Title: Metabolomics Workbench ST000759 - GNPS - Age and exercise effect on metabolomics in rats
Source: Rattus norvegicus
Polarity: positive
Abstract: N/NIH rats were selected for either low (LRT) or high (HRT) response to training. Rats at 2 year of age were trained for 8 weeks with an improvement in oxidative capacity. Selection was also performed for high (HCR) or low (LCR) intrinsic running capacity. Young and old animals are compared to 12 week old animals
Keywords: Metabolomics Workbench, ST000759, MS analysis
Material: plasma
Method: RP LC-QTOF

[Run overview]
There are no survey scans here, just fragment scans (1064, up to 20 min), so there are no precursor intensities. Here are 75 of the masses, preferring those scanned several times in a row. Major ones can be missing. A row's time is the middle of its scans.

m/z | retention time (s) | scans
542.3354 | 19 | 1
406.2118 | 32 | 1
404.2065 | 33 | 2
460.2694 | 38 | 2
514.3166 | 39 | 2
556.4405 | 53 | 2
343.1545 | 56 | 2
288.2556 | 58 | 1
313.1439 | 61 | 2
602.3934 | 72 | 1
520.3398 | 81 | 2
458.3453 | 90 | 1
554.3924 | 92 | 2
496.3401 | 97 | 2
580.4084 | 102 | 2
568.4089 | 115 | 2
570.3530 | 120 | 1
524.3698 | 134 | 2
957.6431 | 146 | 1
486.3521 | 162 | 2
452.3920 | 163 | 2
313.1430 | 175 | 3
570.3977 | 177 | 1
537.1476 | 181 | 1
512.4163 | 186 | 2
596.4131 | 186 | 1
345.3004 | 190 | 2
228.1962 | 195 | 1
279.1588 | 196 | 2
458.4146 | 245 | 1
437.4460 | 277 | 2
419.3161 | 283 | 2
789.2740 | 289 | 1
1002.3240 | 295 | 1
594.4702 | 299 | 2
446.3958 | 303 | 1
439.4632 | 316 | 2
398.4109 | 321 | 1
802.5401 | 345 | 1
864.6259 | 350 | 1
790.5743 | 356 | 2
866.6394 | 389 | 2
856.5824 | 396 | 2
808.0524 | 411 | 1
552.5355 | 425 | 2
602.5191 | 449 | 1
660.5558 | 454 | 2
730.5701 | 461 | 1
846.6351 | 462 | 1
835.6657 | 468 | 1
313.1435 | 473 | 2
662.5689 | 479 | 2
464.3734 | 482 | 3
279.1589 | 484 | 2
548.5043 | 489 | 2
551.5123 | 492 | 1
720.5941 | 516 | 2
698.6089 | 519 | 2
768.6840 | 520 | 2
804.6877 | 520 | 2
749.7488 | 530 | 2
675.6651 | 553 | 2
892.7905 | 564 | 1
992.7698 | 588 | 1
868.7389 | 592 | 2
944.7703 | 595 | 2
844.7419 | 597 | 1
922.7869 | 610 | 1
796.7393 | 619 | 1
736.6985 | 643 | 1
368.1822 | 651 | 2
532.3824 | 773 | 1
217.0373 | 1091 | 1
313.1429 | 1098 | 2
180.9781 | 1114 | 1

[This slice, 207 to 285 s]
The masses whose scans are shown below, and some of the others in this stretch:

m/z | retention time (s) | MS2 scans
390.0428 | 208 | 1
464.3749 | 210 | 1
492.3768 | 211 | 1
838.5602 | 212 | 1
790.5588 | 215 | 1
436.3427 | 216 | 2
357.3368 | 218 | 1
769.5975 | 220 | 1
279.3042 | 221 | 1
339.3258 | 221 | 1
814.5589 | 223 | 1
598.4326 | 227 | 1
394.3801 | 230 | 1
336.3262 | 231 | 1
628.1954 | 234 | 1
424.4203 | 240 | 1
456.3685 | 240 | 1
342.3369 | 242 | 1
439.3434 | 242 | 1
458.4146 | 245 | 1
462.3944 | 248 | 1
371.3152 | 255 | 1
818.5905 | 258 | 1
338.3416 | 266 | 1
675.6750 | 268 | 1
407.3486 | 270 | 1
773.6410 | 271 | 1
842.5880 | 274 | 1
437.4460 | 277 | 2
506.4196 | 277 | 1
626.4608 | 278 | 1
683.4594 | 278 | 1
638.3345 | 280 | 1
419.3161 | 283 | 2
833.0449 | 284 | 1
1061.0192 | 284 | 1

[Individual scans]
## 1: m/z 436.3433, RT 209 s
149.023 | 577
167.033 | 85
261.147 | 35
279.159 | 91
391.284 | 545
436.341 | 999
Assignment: C26H46NO4+; most likely C26H42O4 as [M+NH4]+. No structure assigned. Estimated probability 0.94. Likely class: Benzene and substituted derivatives.
Peak formulas, by exact mass: 149.023: C8H5O3+; 167.033: C8H7O4+; 279.159: C16H23O4+; 391.284: C24H39O4+ (loss of C2H7N); 436.341: C26H46NO4+ (precursor)

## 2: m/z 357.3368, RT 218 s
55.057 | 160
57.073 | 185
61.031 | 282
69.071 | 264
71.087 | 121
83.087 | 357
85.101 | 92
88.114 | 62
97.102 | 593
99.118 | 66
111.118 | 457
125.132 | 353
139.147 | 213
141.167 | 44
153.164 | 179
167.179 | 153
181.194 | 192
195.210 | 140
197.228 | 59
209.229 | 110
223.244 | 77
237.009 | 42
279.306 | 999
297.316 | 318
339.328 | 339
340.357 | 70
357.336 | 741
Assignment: C22H45O3+; most likely C22H44O3 as [M+H]+. No structure assigned. Estimated probability 0.89.
Peak formulas, by exact mass: 83.087: C6H11+; 85.101: C6H13+; 97.102: C7H13+; 99.118: C7H15+; 111.118: C8H15+; 125.132: C9H17+; 139.147: C10H19+; 153.164: C11H21+; 167.179: C12H23+; 181.194: C13H25+; 195.210: C14H27+; 223.244: C16H31+; 279.306: C20H39+ (loss of C2H6O3); 297.316: C20H41O+ (loss of C2H4O2); 339.328: C22H43O2+ (loss of H2O); 357.336: C22H45O3+ (precursor)
Possible structures for C22H44O3 [M+H]+ (probability): 2-hydroxyicosyl acetate, CCCCCCCCCCCCCCCCCCC(O)COC(C)=O (8%); [(7R,11R)-3-hydroxy-3,7,11,15-tetramethylhexadecyl] acetate, CC(=O)OCCC(C)(O)CCCC(C)CCCC(C)CCCC(C)C (5%); 20-hydroxyicosyl acetate, CC(=O)OCCCCCCCCCCCCCCCCCCCCO (4%); not listed (83%)

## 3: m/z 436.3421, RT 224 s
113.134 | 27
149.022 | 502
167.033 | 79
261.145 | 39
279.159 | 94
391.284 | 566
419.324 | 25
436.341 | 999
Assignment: Best ion formula, uncertain: C26H46NO4+. The call may need more than this one scan. Estimated probability 0.66.
Peak formulas, by exact mass: 113.134: C8H17+; 279.159: C16H23O4+; 391.284: C24H39O4+ (loss of C2H7N); 436.341: C26H46NO4+ (precursor)

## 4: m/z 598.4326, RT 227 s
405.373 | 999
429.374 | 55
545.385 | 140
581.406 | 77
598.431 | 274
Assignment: C33H60NO8+; most likely C33H56O8 as [M+NH4]+. No structure assigned. Estimated probability 0.95.
Peak formulas, by exact mass: 405.373: C27H49O2+; 429.374: C29H49O2+; 545.385: C33H53O6+ (loss of 2 H2O + NH3); 581.406: C33H57O8+ (loss of NH3); 598.431: C33H60NO8+ (precursor)
Possible structures for C33H56O8 [M+NH4]+ (probability): CCCCCCCCCCCCCCCCCCCCCc1cc(O)cc(OC2OC(C(=O)O)C(O)C(O)C2O)c1 (in silico) (21%); not listed (79%)

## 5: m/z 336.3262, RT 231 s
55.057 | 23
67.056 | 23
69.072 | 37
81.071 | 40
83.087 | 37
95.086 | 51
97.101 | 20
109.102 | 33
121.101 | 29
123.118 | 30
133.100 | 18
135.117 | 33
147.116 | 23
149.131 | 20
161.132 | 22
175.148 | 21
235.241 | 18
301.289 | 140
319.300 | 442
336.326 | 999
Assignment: The ion is C22H42NO+. Estimated probability 0.99.
Peak formulas, by exact mass: 81.071: C6H9+; 95.086: C7H11+; 97.101: C7H13+; 109.102: C8H13+; 121.101: C9H13+; 135.117: C10H15+; 147.116: C11H15+; 161.132: C12H17+; 175.148: C13H19+; 235.241: C17H31+; 301.289: C22H37+ (loss of H2O + NH3); 319.300: C22H39O+ (loss of NH3); 336.326: C22H42NO+ (precursor)

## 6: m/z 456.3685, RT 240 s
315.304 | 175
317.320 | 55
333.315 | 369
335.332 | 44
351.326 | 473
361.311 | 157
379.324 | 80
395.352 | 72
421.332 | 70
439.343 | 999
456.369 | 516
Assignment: C26H50NO5+; most likely C26H46O5 as [M+NH4]+. No structure assigned. Estimated probability 0.99. Likely class: Fatty Acyls.
Peak formulas, by exact mass: 315.304: C23H39+; 317.320: C23H41+; 333.315: C23H41O+; 335.332: C23H43O+; 351.326: C23H43O2+; 361.311: C24H41O2+; 379.324: C24H43O3+ (loss of C2H7NO2); 395.352: C25H47O3+ (loss of CH3NO2); 421.332: C26H45O4+ (loss of H2O + NH3); 439.343: C26H47O5+ (loss of NH3); 456.369: C26H50NO5+ (precursor)
Possible structures for C26H46O5 [M+NH4]+ (probability): CCCCCCCCCCCCCCCCCC=C1CC(CO)(COC(C)=O)OC1=O (46%); not listed (54%)

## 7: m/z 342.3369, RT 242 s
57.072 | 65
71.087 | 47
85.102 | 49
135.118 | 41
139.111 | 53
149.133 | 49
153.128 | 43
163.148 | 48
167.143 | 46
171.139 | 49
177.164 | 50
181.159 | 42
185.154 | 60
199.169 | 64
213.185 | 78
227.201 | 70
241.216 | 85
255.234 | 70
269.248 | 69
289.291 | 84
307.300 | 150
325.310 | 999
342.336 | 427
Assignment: The ion is C21H44NO2+. Estimated probability 0.95.
Peak formulas, by exact mass: 71.087: C5H11+; 85.102: C6H13+; 135.118: C10H15+; 139.111: C9H15O+; 149.133: C11H17+; 153.128: C10H17O+; 163.148: C12H19+; 167.143: C11H19O+; 171.139: C10H19O2+; 177.164: C13H21+; 181.159: C12H21O+; 185.154: C11H21O2+; 199.169: C12H23O2+; 213.185: C13H25O2+; 227.201: C14H27O2+; 241.216: C15H29O2+; 255.234: C16H31O2+ (loss of C5H13N); 269.248: C17H33O2+ (loss of C4H11N); 289.291: C21H37+ (loss of 2 H2O + NH3); 307.300: C21H39O+ (loss of H2O + NH3); 325.310: C21H41O2+ (loss of NH3); 342.336: C21H44NO2+ (precursor)

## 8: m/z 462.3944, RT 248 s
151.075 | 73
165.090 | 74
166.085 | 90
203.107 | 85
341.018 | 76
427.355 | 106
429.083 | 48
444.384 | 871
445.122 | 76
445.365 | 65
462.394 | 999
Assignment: Best ion formula, uncertain: C29H52NO3+. Estimated probability 0.67.
Peak formulas, by exact mass: 151.075: C9H11O2+; 203.107: C13H15O2+; 427.355: C29H47O2+ (loss of H2O + NH3); 444.384: C29H50NO2+ (loss of H2O); 445.365: C29H49O3+ (loss of NH3); 462.394: C29H52NO3+ (precursor)

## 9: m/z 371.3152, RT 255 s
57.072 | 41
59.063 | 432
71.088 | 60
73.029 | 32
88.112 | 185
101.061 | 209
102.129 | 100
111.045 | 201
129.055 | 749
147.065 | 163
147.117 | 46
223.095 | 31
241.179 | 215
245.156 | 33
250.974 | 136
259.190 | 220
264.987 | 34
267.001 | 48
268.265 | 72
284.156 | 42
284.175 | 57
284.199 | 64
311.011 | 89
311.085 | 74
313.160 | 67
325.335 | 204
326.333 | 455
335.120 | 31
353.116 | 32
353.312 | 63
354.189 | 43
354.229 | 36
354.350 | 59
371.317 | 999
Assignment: The ion is C22H43O4+. Estimated probability 0.98.
Peak formulas, by exact mass: 73.029: C3H5O2+; 101.061: C5H9O2+; 111.045: C6H7O2+; 129.055: C6H9O3+; 147.065: C6H11O4+; 147.117: C11H15+; 241.179: C14H25O3+; 259.190: C14H27O4+; 371.317: C22H43O4+ (precursor)

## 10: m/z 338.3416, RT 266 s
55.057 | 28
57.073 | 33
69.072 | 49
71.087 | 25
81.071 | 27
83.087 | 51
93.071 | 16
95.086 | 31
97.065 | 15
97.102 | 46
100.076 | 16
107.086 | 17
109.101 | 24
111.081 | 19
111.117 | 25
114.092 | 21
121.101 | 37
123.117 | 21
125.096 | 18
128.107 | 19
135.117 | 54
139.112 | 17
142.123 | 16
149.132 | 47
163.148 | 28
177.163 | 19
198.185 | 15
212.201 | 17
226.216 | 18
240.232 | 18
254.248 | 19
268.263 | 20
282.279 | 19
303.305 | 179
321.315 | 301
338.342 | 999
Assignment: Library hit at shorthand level: FA 22:1 amide | C22H43NO | [M+H]+. Class: fatty acid amide.
Peak formulas, by exact mass: 81.071: C6H9+; 83.087: C6H11+; 93.071: C7H9+; 95.086: C7H11+; 97.065: C6H9O+; 97.102: C7H13+; 100.076: C5H10NO+; 107.086: C8H11+; 109.101: C8H13+; 111.081: C7H11O+; 111.117: C8H15+; 114.092: C6H12NO+; 121.101: C9H13+; 123.117: C9H15+; 125.096: C8H13O+; 128.107: C7H14NO+; 135.117: C10H15+; 139.112: C9H15O+; 142.123: C8H16NO+; 149.132: C11H17+; 163.148: C12H19+; 177.163: C13H21+; 198.185: C12H24NO+; 212.201: C13H26NO+; 226.216: C14H28NO+; 240.232: C15H30NO+ (loss of C7H14); 254.248: C16H32NO+ (loss of C6H12); 303.305: C22H39+ (loss of H2O + NH3); 321.315: C22H41O+ (loss of NH3); 338.342: C22H44NO+ (precursor)

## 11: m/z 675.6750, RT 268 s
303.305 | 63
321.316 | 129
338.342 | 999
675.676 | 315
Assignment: Appears at about the same time as scan 10, and the two masses fit one molecule, C22H43NO, as [M+H]+ there and [2M+H]+ here. That would make the ion C44H87N2O2+.
Peak formulas, by exact mass: 303.305: C22H39+; 321.316: C22H41O+; 338.342: C22H44NO+; 675.676: C44H87N2O2+ (precursor)

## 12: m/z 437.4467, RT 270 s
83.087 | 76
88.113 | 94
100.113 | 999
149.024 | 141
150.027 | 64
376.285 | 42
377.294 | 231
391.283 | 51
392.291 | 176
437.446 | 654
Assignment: C28H57N2O+; most likely C28H56N2O as [M+H]+. No structure assigned. Estimated probability 0.96.
Peak formulas, by exact mass: 88.113: C5H14N+; 100.113: C6H14N+; 437.446: C28H57N2O+ (precursor)

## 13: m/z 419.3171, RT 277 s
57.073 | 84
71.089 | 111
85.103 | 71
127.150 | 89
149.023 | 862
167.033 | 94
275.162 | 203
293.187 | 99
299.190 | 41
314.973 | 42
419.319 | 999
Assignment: The ion is C26H43O4+. This scan alone may not settle the call. Estimated probability 0.93.
Peak formulas, by exact mass: 149.023: C8H5O3+; 167.033: C8H7O4+; 419.319: C26H43O4+ (precursor)
Possible structures for C26H42O4 [M+H]+ (probability): Diisononyl phthalate, CC(C)CCCCCCOC(=O)c1ccccc1C(=O)OCCCCCCC(C)C (14%); 2-(15-methylheptadecoxycarbonyl)benzoic acid, CCC(C)CCCCCCCCCCCCCCOC(=O)c1ccccc1C(=O)O (11%); bis(4,6-dimethylheptyl) benzene-1,2-dicarboxylate, CC(C)CC(C)CCCOC(=O)c1ccccc1C(=O)OCCCC(C)CC(C)C (9%); 2-(16-methylheptadecoxycarbonyl)benzoic acid, CC(C)CCCCCCCCCCCCCCCOC(=O)c1ccccc1C(=O)O (8%); Octyl decyl phthalate, CCCCCCCCCCOC(=O)c1ccccc1C(=O)OCCCCCCCC (3%); not listed (55%)

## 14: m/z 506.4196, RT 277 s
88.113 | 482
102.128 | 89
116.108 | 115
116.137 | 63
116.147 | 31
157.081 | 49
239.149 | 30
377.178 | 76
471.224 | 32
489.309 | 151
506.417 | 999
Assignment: By mass alone: 116.108 C6H14NO+, 102.128 C6H16N+, 88.113 C5H14N+. No confident formula. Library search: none.

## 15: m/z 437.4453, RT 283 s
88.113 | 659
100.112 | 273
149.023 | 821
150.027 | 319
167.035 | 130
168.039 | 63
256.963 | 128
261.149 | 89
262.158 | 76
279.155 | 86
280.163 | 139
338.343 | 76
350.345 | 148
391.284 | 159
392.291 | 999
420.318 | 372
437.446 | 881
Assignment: By mass alone: 100.112 C6H14N+, 88.113 C5H14N+. No confident formula. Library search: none.

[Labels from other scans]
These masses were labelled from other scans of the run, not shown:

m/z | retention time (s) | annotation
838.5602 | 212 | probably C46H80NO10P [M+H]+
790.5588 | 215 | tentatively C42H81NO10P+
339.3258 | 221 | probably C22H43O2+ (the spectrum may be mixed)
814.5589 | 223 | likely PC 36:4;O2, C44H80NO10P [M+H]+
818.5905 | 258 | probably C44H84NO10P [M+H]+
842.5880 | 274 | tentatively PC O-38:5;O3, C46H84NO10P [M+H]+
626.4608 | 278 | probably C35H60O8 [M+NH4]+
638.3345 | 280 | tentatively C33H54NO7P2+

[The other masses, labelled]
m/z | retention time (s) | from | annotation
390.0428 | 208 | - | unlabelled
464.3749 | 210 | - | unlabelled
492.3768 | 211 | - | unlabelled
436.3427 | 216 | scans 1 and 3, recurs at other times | probably C26H42O4 [M+NH4]+ (perhaps background, or a peak's tail)
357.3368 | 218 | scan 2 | probably C22H44O3 [M+H]+
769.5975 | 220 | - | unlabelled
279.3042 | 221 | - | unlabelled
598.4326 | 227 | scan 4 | probably C33H56O8 [M+NH4]+
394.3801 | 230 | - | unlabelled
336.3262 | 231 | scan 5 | C22H42NO+
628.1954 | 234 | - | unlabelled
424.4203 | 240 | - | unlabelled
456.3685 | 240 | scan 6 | probably C26H46O5 [M+NH4]+
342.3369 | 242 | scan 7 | C21H44NO2+
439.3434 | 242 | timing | probably [M+H]+ of the molecule that gives 456.3685 (C26H46O5)
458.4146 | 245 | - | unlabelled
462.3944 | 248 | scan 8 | tentatively C29H52NO3+
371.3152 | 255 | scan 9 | C22H43O4+
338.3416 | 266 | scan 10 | putatively FA 22:1 amide, C22H43NO [M+H]+, usually a lab contaminant
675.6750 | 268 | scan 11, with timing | probably [2M+H]+ of the molecule that gives 338.3416 (putatively FA 22:1 amide), usually a lab contaminant
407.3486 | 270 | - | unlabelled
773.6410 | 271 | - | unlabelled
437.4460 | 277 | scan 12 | probably C28H56N2O [M+H]+
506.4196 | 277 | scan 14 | unlabelled
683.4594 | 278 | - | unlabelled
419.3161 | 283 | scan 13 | probably C26H43O4+
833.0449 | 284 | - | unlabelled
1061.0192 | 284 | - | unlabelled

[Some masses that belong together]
- At 240 s, 2 masses probably come from one molecule, C26H46O5: 456.3685 [M+NH4]+ and 439.3434 [M+H]+.
- At 266 s, 2 masses probably come from one molecule, putatively FA 22:1 amide (C22H43NO), usually a lab contaminant: 338.3416 [M+H]+ and 675.6750 [2M+H]+.